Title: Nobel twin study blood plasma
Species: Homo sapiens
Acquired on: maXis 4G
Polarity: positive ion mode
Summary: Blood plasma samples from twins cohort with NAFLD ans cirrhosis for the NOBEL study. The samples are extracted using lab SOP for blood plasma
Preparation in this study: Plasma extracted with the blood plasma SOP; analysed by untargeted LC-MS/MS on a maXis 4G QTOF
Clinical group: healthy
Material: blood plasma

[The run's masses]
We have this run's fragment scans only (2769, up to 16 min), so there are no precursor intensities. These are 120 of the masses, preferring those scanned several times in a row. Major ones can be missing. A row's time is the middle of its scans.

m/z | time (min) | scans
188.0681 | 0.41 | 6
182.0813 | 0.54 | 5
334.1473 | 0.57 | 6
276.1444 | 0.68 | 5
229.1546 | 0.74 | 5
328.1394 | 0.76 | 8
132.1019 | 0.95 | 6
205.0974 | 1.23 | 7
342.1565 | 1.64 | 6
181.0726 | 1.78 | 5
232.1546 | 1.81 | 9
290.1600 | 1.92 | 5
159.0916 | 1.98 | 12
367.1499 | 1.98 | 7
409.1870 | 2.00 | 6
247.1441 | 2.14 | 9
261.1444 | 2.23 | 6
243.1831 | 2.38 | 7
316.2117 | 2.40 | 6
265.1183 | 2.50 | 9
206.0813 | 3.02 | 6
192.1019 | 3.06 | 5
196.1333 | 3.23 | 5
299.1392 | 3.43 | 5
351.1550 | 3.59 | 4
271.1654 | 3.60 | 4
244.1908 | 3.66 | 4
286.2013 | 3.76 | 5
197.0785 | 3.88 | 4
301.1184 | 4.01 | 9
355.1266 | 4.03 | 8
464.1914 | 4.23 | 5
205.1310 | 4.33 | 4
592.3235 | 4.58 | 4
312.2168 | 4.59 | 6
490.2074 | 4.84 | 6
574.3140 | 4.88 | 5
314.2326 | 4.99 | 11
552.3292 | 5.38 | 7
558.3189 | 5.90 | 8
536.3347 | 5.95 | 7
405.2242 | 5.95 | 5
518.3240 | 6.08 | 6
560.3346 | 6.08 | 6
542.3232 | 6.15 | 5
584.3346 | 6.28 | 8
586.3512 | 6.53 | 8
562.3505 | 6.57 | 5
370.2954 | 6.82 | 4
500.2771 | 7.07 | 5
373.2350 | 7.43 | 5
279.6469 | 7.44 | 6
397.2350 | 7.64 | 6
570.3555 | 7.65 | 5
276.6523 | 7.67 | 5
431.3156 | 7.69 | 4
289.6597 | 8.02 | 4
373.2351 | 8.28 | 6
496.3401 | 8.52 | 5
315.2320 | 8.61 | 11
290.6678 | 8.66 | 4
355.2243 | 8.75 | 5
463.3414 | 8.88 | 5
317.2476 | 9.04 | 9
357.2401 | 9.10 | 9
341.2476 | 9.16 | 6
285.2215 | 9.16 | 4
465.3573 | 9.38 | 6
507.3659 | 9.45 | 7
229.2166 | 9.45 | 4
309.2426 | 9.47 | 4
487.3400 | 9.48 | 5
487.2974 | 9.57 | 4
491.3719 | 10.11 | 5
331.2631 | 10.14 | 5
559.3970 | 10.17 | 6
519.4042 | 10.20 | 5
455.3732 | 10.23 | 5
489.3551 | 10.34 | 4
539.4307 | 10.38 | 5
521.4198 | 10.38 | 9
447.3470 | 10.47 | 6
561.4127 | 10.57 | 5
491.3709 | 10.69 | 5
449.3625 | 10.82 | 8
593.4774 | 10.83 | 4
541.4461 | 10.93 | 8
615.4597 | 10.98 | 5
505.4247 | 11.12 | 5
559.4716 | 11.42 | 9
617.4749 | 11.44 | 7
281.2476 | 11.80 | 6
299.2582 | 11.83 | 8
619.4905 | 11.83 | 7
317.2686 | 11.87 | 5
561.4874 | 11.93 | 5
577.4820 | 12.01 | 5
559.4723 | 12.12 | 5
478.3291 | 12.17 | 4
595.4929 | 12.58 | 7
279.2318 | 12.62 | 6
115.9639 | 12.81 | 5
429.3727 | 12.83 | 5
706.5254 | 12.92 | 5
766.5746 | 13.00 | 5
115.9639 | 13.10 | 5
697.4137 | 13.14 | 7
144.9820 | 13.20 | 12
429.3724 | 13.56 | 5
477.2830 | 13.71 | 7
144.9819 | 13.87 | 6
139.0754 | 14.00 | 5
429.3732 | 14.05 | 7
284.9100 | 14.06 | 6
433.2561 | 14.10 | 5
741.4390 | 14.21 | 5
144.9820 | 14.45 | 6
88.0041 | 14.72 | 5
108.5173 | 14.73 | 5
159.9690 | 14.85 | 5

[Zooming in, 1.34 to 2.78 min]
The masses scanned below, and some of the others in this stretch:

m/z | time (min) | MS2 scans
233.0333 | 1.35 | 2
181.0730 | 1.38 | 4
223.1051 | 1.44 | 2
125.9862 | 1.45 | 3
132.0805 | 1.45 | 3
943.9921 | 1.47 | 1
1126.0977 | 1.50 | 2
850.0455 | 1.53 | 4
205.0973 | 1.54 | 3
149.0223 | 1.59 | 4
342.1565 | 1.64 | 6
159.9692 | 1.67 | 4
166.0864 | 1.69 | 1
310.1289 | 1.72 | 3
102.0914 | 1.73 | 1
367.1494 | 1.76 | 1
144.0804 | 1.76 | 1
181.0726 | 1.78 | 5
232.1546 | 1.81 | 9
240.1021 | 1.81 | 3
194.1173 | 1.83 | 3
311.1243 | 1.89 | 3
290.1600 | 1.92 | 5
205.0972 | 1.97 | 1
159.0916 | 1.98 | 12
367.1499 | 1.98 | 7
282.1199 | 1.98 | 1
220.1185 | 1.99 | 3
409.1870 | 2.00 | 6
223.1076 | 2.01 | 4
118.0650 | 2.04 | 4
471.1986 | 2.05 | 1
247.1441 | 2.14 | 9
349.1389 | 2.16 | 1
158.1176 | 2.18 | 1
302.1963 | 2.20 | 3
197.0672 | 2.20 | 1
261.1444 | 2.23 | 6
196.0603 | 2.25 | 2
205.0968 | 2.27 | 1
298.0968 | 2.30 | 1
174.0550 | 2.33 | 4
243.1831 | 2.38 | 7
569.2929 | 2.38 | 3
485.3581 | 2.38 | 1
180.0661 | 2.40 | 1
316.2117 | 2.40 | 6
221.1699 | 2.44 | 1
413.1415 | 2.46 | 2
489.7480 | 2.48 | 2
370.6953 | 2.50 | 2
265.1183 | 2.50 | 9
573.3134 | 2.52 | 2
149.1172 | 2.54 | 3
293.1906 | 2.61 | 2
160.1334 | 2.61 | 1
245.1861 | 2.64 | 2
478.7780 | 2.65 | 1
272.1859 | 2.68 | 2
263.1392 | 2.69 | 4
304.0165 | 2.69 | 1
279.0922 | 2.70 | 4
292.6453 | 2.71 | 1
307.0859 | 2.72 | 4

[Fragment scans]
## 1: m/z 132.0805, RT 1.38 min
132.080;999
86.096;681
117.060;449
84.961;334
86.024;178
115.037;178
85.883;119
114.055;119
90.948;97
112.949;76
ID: Composition C9H10N+; not identified further. A better scan would help confirm this. Much of the strong signal is not assigned to this ion.

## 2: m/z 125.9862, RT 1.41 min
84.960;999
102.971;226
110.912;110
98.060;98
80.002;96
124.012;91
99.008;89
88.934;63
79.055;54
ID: Likely calcium adduct ion: CaC3H4NO2+. A better scan would help confirm this.

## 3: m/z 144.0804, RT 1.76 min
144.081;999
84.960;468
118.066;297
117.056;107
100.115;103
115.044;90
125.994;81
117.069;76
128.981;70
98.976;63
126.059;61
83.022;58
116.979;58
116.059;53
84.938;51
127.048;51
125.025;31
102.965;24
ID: Tentative composition C10H10N+. A better scan would help confirm this.

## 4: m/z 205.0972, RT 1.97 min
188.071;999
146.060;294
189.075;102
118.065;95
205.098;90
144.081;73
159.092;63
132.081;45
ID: C11H12N2O2, seen as [M+H]+. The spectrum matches Tryptophan, NC(Cc1c[nH]c2ccccc12)C(=O)O (MSI level 2). The spectrum does not separate it from O=C(O)CNCc1c[nH]c2ccccc12.
Assigned peaks:
205.098 = C11H13N2O2+ (precursor)
188.071 = C11H10NO2+ (loss of NH3)
159.092 = C10H11N2+ (loss of CH2O2)
146.060 = C9H8NO+ (loss of C2H5NO)
144.081 = C10H10N+ (loss of CH3NO2)
132.081 = C9H10N+ (loss of C2H3NO2)
118.065 = C8H8N+ (loss of C3H5NO2)

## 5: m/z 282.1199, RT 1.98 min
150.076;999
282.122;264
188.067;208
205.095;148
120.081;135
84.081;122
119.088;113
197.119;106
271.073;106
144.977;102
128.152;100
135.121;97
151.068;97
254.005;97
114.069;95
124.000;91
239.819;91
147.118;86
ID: Tentative composition C11H16N5O4+.
Assigned peaks:
282.122 = C11H16N5O4+ (precursor)
205.095 = C9H11N5O+•
188.067 = C6H10N3O4+ (loss of C5H6N2)
120.081 = C8H10N+ (loss of C3H6N4O4)
84.081 = C5H10N+ (loss of C6H6N4O4)

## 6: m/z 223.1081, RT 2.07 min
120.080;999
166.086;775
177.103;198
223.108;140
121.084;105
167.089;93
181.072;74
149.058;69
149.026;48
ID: Glycyl-L-phenylalanine, C11H14N2O3, [M+H]+, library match (level 2). SMILES NCC(=O)NC(Cc1ccccc1)C(=O)O.
Assigned peaks:
223.108 = C11H15N2O3+ (precursor)
177.103 = C10H13N2O+ (loss of CH2O2)
166.086 = C9H12NO2+ (loss of C2H3NO)
120.080 = C8H10N+ phenylalanine immonium

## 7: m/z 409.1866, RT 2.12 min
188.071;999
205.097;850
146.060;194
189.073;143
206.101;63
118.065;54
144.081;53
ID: Comes out with scan 4, and the two masses fit one molecule, C11H12N2O2, as [M+H]+ there and [2M+H]+ here. So this ion is probably C22H25N4O4+.
Assigned peaks:
205.097 = C11H13N2O2+
188.071 = C11H10NO2+
146.060 = C9H8NO+
144.081 = C10H10N+
118.065 = C8H8N+

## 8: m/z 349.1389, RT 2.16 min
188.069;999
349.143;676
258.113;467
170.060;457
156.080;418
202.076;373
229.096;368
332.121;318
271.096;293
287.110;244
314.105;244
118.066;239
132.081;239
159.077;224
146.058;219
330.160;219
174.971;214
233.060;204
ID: Neutral losses: C8H13NO5 to 146.058. Low-mass fragments fit 159.077 C6H11N2O3+, 156.080 C11H10N+, 132.081 C9H10N+.

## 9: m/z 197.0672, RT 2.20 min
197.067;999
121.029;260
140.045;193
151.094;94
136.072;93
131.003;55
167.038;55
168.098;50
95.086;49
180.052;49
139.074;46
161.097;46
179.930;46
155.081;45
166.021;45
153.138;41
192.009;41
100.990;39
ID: Tentative composition C7H9N4O3+.

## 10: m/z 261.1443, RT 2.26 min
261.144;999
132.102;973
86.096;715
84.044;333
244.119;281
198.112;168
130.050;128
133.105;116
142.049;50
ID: gamma-Glutamylleucine, C11H20N2O5, [M+H]+, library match (level 2). SMILES CC(C)CC(N=C(O)CCC(N)C(=O)O)C(=O)O Regioisomers cannot be ruled out by MS2.
Assigned peaks:
261.144 = C11H21N2O5+ (precursor)
244.119 = C11H18NO5+ (loss of NH3)
198.112 = C10H16NO3+ (loss of CH5NO2)
142.049 = C6H8NO3+ (loss of C5H13NO2)
132.102 = C6H14NO2+ (loss of C5H7NO3)
130.050 = C5H8NO3+ (loss of C6H13NO2)
86.096 = C5H12N+ (loss of C6H9NO5)
84.044 = C4H6NO+ (loss of C7H15NO4)

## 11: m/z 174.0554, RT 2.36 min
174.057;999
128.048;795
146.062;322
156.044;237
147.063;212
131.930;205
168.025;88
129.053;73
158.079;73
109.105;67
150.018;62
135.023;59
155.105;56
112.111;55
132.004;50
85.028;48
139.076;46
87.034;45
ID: Neutral losses: H2O to 156.044.

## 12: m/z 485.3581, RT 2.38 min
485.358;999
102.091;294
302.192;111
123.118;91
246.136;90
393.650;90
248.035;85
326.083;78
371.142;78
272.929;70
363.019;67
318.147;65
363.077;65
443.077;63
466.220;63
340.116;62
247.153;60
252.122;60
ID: Low-mass fragments fit 102.091 C5H12NO+.

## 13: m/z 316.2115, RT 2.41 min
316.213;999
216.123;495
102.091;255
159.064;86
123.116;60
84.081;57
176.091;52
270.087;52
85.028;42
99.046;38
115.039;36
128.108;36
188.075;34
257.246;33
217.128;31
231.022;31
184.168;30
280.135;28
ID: C16H30NO5+; most likely C16H29NO5 as [M+H]+. No structure assigned.
Assigned peaks:
316.213 = C16H30NO5+ (precursor)
216.123 = C10H18NO4+ (loss of C6H12O)
176.091 = C7H14NO4+ (loss of C9H16O)
159.064 = C7H11O4+ (loss of C9H19NO)
128.108 = C7H14NO+ (loss of C9H16O4)
123.116 = C9H15+ (loss of C7H15NO5)
115.039 = C5H7O3+
102.091 = C5H12NO+
85.028 = C4H5O2+
84.081 = C5H10N+
Possible structures for C16H29NO5 [M+H]+ (probability):
COC(=O)CCC(=O)OCCN1C(C)(C)CC(O)CC1(C)C: 48%
C=C(CC(=O)OC)OOCCN1C(C)(C)CC(O)CC1(C)C: 12%
something else: 40%

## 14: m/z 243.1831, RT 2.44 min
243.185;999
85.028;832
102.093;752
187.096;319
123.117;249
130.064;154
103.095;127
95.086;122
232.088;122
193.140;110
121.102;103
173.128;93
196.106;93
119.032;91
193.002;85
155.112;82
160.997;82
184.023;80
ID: Low-mass fragments fit 123.117 C9H15+.

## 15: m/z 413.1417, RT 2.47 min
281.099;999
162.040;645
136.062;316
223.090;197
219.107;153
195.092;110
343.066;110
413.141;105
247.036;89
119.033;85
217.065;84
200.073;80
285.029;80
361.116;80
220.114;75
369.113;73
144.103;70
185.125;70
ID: [M+H]+ of C15H20N6O8; best candidate, uncertain: N6-Threonylcarbamoyladenosine, CC(O)C(NC(=O)Nc1ncnc2c1ncn2C1OC(CO)C(O)C1O)C(=O)O.
Assigned peaks:
413.141 = C15H21N6O8+ (precursor)
281.099 = C10H13N6O4+ (loss of C5H8O4)
136.062 = C5H6N5+
119.033 = C4H7O4+
Possible structures for C15H20N6O8 [M+H]+ (probability):
N6-Threonylcarbamoyladenosine, CC(O)C(NC(=O)Nc1ncnc2c1ncn2C1OC(CO)C(O)C1O)C(=O)O: 52%
CC(O)C(NC(=O)Nc1ncnc2c1ncn2C1(O)COC(CO)C1O)C(=O)O: 6%
CC(O)C(NC(=O)Nc1ncnc2c1ncn2C1(CO)OCC(O)C1O)C(=O)O: 6%
something else: 36%

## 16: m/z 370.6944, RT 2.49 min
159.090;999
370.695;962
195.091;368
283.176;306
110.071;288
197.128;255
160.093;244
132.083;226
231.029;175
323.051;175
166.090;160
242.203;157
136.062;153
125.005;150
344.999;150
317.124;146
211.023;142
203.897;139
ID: Low-mass fragments fit 110.071 C5H8N3+.

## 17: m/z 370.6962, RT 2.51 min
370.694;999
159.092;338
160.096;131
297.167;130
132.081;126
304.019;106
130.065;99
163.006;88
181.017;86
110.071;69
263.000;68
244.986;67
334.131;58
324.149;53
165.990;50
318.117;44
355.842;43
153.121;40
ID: Low-mass fragments fit 132.081 C9H10N+, 130.065 C9H8N+, 110.071 C5H8N3+.

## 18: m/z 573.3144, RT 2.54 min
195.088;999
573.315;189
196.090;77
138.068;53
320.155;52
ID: Tentatively NC(N)=NCCCC(N)C(=O)N1CCCC1C(=O)N1CCCC1C(=O)NCC(=O)NC(Cc1ccccc1)C(=O)O or a related isomer (C27H40N8O6, [M+H]+). A better scan would help confirm this.
Assigned peaks:
573.315 = C27H41N8O6+ (precursor)
320.155 = C11H22N5O6+
195.088 = C8H11N4O2+

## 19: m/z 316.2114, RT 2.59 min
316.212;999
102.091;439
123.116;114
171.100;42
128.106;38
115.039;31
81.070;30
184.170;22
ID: C16H30NO5+; most likely C16H29NO5 as [M+H]+. No structure assigned.
Assigned peaks:
316.212 = C16H30NO5+ (precursor)
184.170 = C11H22NO+ (loss of C5H8O4)
123.116 = C9H15+ (loss of C7H15NO5)
115.039 = C5H7O3+
102.091 = C5H12NO+
81.070 = C6H9+
Possible structures for C16H29NO5 [M+H]+ (probability):
COC(=O)CCC(=O)OCCN1C(C)(C)CC(O)CC1(C)C: 10%
CC1(C)CC(OC(=O)CCCC(=O)O)CC(C)(C)N1CCO (in silico): 3%
COC(=O)CCC(=O)OC1CC(C)(C)N(CCO)C(C)(C)C1 (in silico): 3%
something else: 84%

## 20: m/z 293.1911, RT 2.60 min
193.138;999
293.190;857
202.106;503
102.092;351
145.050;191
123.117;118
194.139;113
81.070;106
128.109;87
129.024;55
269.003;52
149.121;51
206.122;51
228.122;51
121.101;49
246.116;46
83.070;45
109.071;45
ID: Low-mass fragments fit 123.117 C9H15+, 102.092 C5H12NO+, 81.070 C6H9+.

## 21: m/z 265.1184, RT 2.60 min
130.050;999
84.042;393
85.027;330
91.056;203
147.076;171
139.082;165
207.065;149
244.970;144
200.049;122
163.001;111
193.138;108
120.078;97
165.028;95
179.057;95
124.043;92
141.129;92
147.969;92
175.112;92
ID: [M+H]+ of C13H16N2O4; best candidate, uncertain: Phenylacetylglutamine, NC(=O)CCC(NC(=O)Cc1ccccc1)C(=O)O.

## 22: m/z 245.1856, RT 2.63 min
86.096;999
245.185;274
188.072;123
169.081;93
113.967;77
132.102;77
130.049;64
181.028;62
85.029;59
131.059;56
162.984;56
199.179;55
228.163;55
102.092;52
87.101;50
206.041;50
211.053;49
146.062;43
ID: C12H25N2O3+; most likely C12H24N2O3 as [M+H]+. No structure assigned.
Assigned peaks:
245.185 = C12H25N2O3+ (precursor)
132.102 = C6H14NO2+ (loss of C6H11NO)
130.049 = C5H8NO3+ (loss of C7H17N)
86.096 = C5H12N+ (loss of C7H13NO3)
85.029 = C4H5O2+ (loss of C8H20N2O)
Possible structures for C12H24N2O3 [M+H]+ (probability):
Leucylleucine, CC(C)CC(N)C(=O)NC(CC(C)C)C(=O)O: 26%
H-Leu-Ile-OH, CCC(C)C(NC(=O)C(N)CC(C)C)C(=O)O: 11%
H-Ile-Leu-OH, CCC(C)C(N)C(=O)NC(CC(C)C)C(=O)O: 4%
something else: 59%

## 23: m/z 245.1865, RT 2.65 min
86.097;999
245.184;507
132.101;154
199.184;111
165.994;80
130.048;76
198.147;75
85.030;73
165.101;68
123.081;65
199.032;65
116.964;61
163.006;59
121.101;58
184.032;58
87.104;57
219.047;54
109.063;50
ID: C12H25N2O3+; most likely C12H24N2O3 as [M+H]+. No structure assigned.
Assigned peaks:
245.184 = C12H25N2O3+ (precursor)
165.101 = C9H13N2O+
132.101 = C6H14NO2+ (loss of C6H11NO)
123.081 = C8H11O+
121.101 = C9H13+
86.097 = C5H12N+ (loss of C7H13NO3)
Possible structures for C12H24N2O3 [M+H]+ (probability):
Leucylleucine, CC(C)CC(N)C(=O)NC(CC(C)C)C(=O)O: 12%
H-Leu-Ile-OH, CCC(C)C(NC(=O)C(N)CC(C)C)C(=O)O: 7%
something else: 81%

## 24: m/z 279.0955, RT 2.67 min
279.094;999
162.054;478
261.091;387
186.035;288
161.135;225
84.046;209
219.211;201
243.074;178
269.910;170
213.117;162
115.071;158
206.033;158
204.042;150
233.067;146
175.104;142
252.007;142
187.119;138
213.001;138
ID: Neutral losses: 2 H2O to 243.074.

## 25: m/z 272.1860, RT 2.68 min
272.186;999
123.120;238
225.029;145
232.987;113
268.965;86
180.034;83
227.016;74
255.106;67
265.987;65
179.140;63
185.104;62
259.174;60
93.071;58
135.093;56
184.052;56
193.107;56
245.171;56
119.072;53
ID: Tentative composition C14H26NO4+. A better scan would help confirm this.

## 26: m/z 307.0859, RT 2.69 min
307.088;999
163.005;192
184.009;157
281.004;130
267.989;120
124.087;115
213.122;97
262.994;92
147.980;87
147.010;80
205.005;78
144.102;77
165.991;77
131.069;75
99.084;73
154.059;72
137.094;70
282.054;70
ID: Low-mass fragments fit 124.087 C6H10N3+.

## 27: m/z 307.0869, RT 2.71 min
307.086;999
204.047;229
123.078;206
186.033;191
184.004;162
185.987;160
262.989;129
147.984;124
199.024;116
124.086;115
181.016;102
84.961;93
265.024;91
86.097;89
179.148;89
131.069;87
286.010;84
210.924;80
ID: Composition C13H15N4O3S+; not identified further. A better scan would help confirm this.

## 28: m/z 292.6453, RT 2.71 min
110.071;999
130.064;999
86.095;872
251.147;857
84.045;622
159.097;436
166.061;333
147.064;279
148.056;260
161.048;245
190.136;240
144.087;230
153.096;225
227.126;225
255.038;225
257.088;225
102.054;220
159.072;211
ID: Low-mass fragments fit 84.045 C4H6NO+.

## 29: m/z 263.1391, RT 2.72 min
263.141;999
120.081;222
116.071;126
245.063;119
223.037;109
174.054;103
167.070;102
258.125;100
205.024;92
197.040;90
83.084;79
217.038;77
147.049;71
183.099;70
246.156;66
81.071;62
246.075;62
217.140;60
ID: Low-mass fragments fit 120.081 C8H10N+, 116.071 C5H10NO2+.

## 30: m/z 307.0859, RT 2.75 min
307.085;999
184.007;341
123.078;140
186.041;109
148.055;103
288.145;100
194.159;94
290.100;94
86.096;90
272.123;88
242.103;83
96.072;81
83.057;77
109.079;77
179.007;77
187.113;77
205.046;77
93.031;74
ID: Composition C13H15N4O3S+; not identified further. A better scan would help confirm this.

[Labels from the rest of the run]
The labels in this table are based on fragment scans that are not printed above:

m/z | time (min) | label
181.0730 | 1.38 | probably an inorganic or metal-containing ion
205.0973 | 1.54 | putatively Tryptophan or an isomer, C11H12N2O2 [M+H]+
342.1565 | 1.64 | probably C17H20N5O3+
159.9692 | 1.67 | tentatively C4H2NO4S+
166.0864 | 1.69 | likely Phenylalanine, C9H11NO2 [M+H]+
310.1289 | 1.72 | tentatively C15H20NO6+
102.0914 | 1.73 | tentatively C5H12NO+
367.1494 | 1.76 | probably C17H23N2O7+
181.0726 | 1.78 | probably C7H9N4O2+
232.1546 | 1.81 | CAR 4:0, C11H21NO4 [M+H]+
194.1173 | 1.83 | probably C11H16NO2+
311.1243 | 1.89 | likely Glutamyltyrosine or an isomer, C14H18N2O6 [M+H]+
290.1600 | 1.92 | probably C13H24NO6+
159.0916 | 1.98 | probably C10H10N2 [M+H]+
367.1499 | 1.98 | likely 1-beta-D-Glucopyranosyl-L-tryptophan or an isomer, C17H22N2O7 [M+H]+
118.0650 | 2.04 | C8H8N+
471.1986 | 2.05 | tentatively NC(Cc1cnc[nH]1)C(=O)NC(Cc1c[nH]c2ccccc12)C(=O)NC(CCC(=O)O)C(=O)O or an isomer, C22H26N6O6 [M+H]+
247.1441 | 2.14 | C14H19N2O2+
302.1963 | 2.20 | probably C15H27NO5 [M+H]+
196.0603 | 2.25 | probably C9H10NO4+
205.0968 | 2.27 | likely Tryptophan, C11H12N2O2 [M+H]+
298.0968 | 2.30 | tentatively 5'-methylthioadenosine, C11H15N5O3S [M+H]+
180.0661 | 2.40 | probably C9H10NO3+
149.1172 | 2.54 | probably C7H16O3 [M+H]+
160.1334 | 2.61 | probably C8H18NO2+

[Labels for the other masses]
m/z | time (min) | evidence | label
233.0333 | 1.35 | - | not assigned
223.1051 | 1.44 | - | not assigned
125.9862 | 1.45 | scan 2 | probably a calcium adduct ion
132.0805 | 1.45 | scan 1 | probably C9H10N+ (the spectrum may be mixed)
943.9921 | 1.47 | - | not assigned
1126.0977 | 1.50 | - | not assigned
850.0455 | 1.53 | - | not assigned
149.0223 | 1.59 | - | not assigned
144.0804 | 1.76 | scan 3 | tentatively C10H10N+
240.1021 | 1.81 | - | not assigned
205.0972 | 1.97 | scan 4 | putatively Tryptophan or an isomer, C11H12N2O2 [M+H]+
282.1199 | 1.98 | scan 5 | tentatively C11H16N5O4+
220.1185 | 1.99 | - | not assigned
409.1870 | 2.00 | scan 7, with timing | probably [2M+H]+ of the molecule that gives 205.0972 (putatively Tryptophan or an isomer)
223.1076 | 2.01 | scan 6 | putatively Glycyl-L-phenylalanine, C11H14N2O3 [M+H]+
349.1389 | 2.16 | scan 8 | not assigned
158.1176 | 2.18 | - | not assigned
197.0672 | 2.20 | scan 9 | tentatively C7H9N4O3+
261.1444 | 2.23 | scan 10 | putatively gamma-Glutamylleucine or an isomer, C11H20N2O5 [M+H]+
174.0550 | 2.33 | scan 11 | not assigned
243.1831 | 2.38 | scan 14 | not assigned
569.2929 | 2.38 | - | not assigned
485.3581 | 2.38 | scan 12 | not assigned
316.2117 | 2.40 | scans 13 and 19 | probably C16H29NO5 [M+H]+
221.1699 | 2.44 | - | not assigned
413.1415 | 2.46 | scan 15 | tentatively N6-Threonylcarbamoyladenosine, C15H20N6O8 [M+H]+
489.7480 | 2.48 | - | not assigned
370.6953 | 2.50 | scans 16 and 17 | not assigned
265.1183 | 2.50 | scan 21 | tentatively Phenylacetylglutamine, C13H16N2O4 [M+H]+
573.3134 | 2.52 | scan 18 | tentatively NC(N)=NCCCC(N)C(=O)N1CCCC1C(=O)N1CCCC1C(=O)NCC(=O)NC(Cc1ccccc1)C(=O)O or an isomer, C27H40N8O6 [M+H]+
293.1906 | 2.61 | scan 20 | not assigned
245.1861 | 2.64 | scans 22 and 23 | probably C12H24N2O3 [M+H]+
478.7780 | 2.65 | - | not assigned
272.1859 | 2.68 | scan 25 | tentatively C14H26NO4+
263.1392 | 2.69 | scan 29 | not assigned
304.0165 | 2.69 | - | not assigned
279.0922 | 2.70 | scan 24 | not assigned
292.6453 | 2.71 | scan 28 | not assigned
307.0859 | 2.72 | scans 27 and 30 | probably C13H15N4O3S+

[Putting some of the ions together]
- At 1.97 min, 2 masses probably come from one molecule, putatively Tryptophan or an isomer (C11H12N2O2): 205.0972 [M+H]+ and 409.1870 [2M+H]+.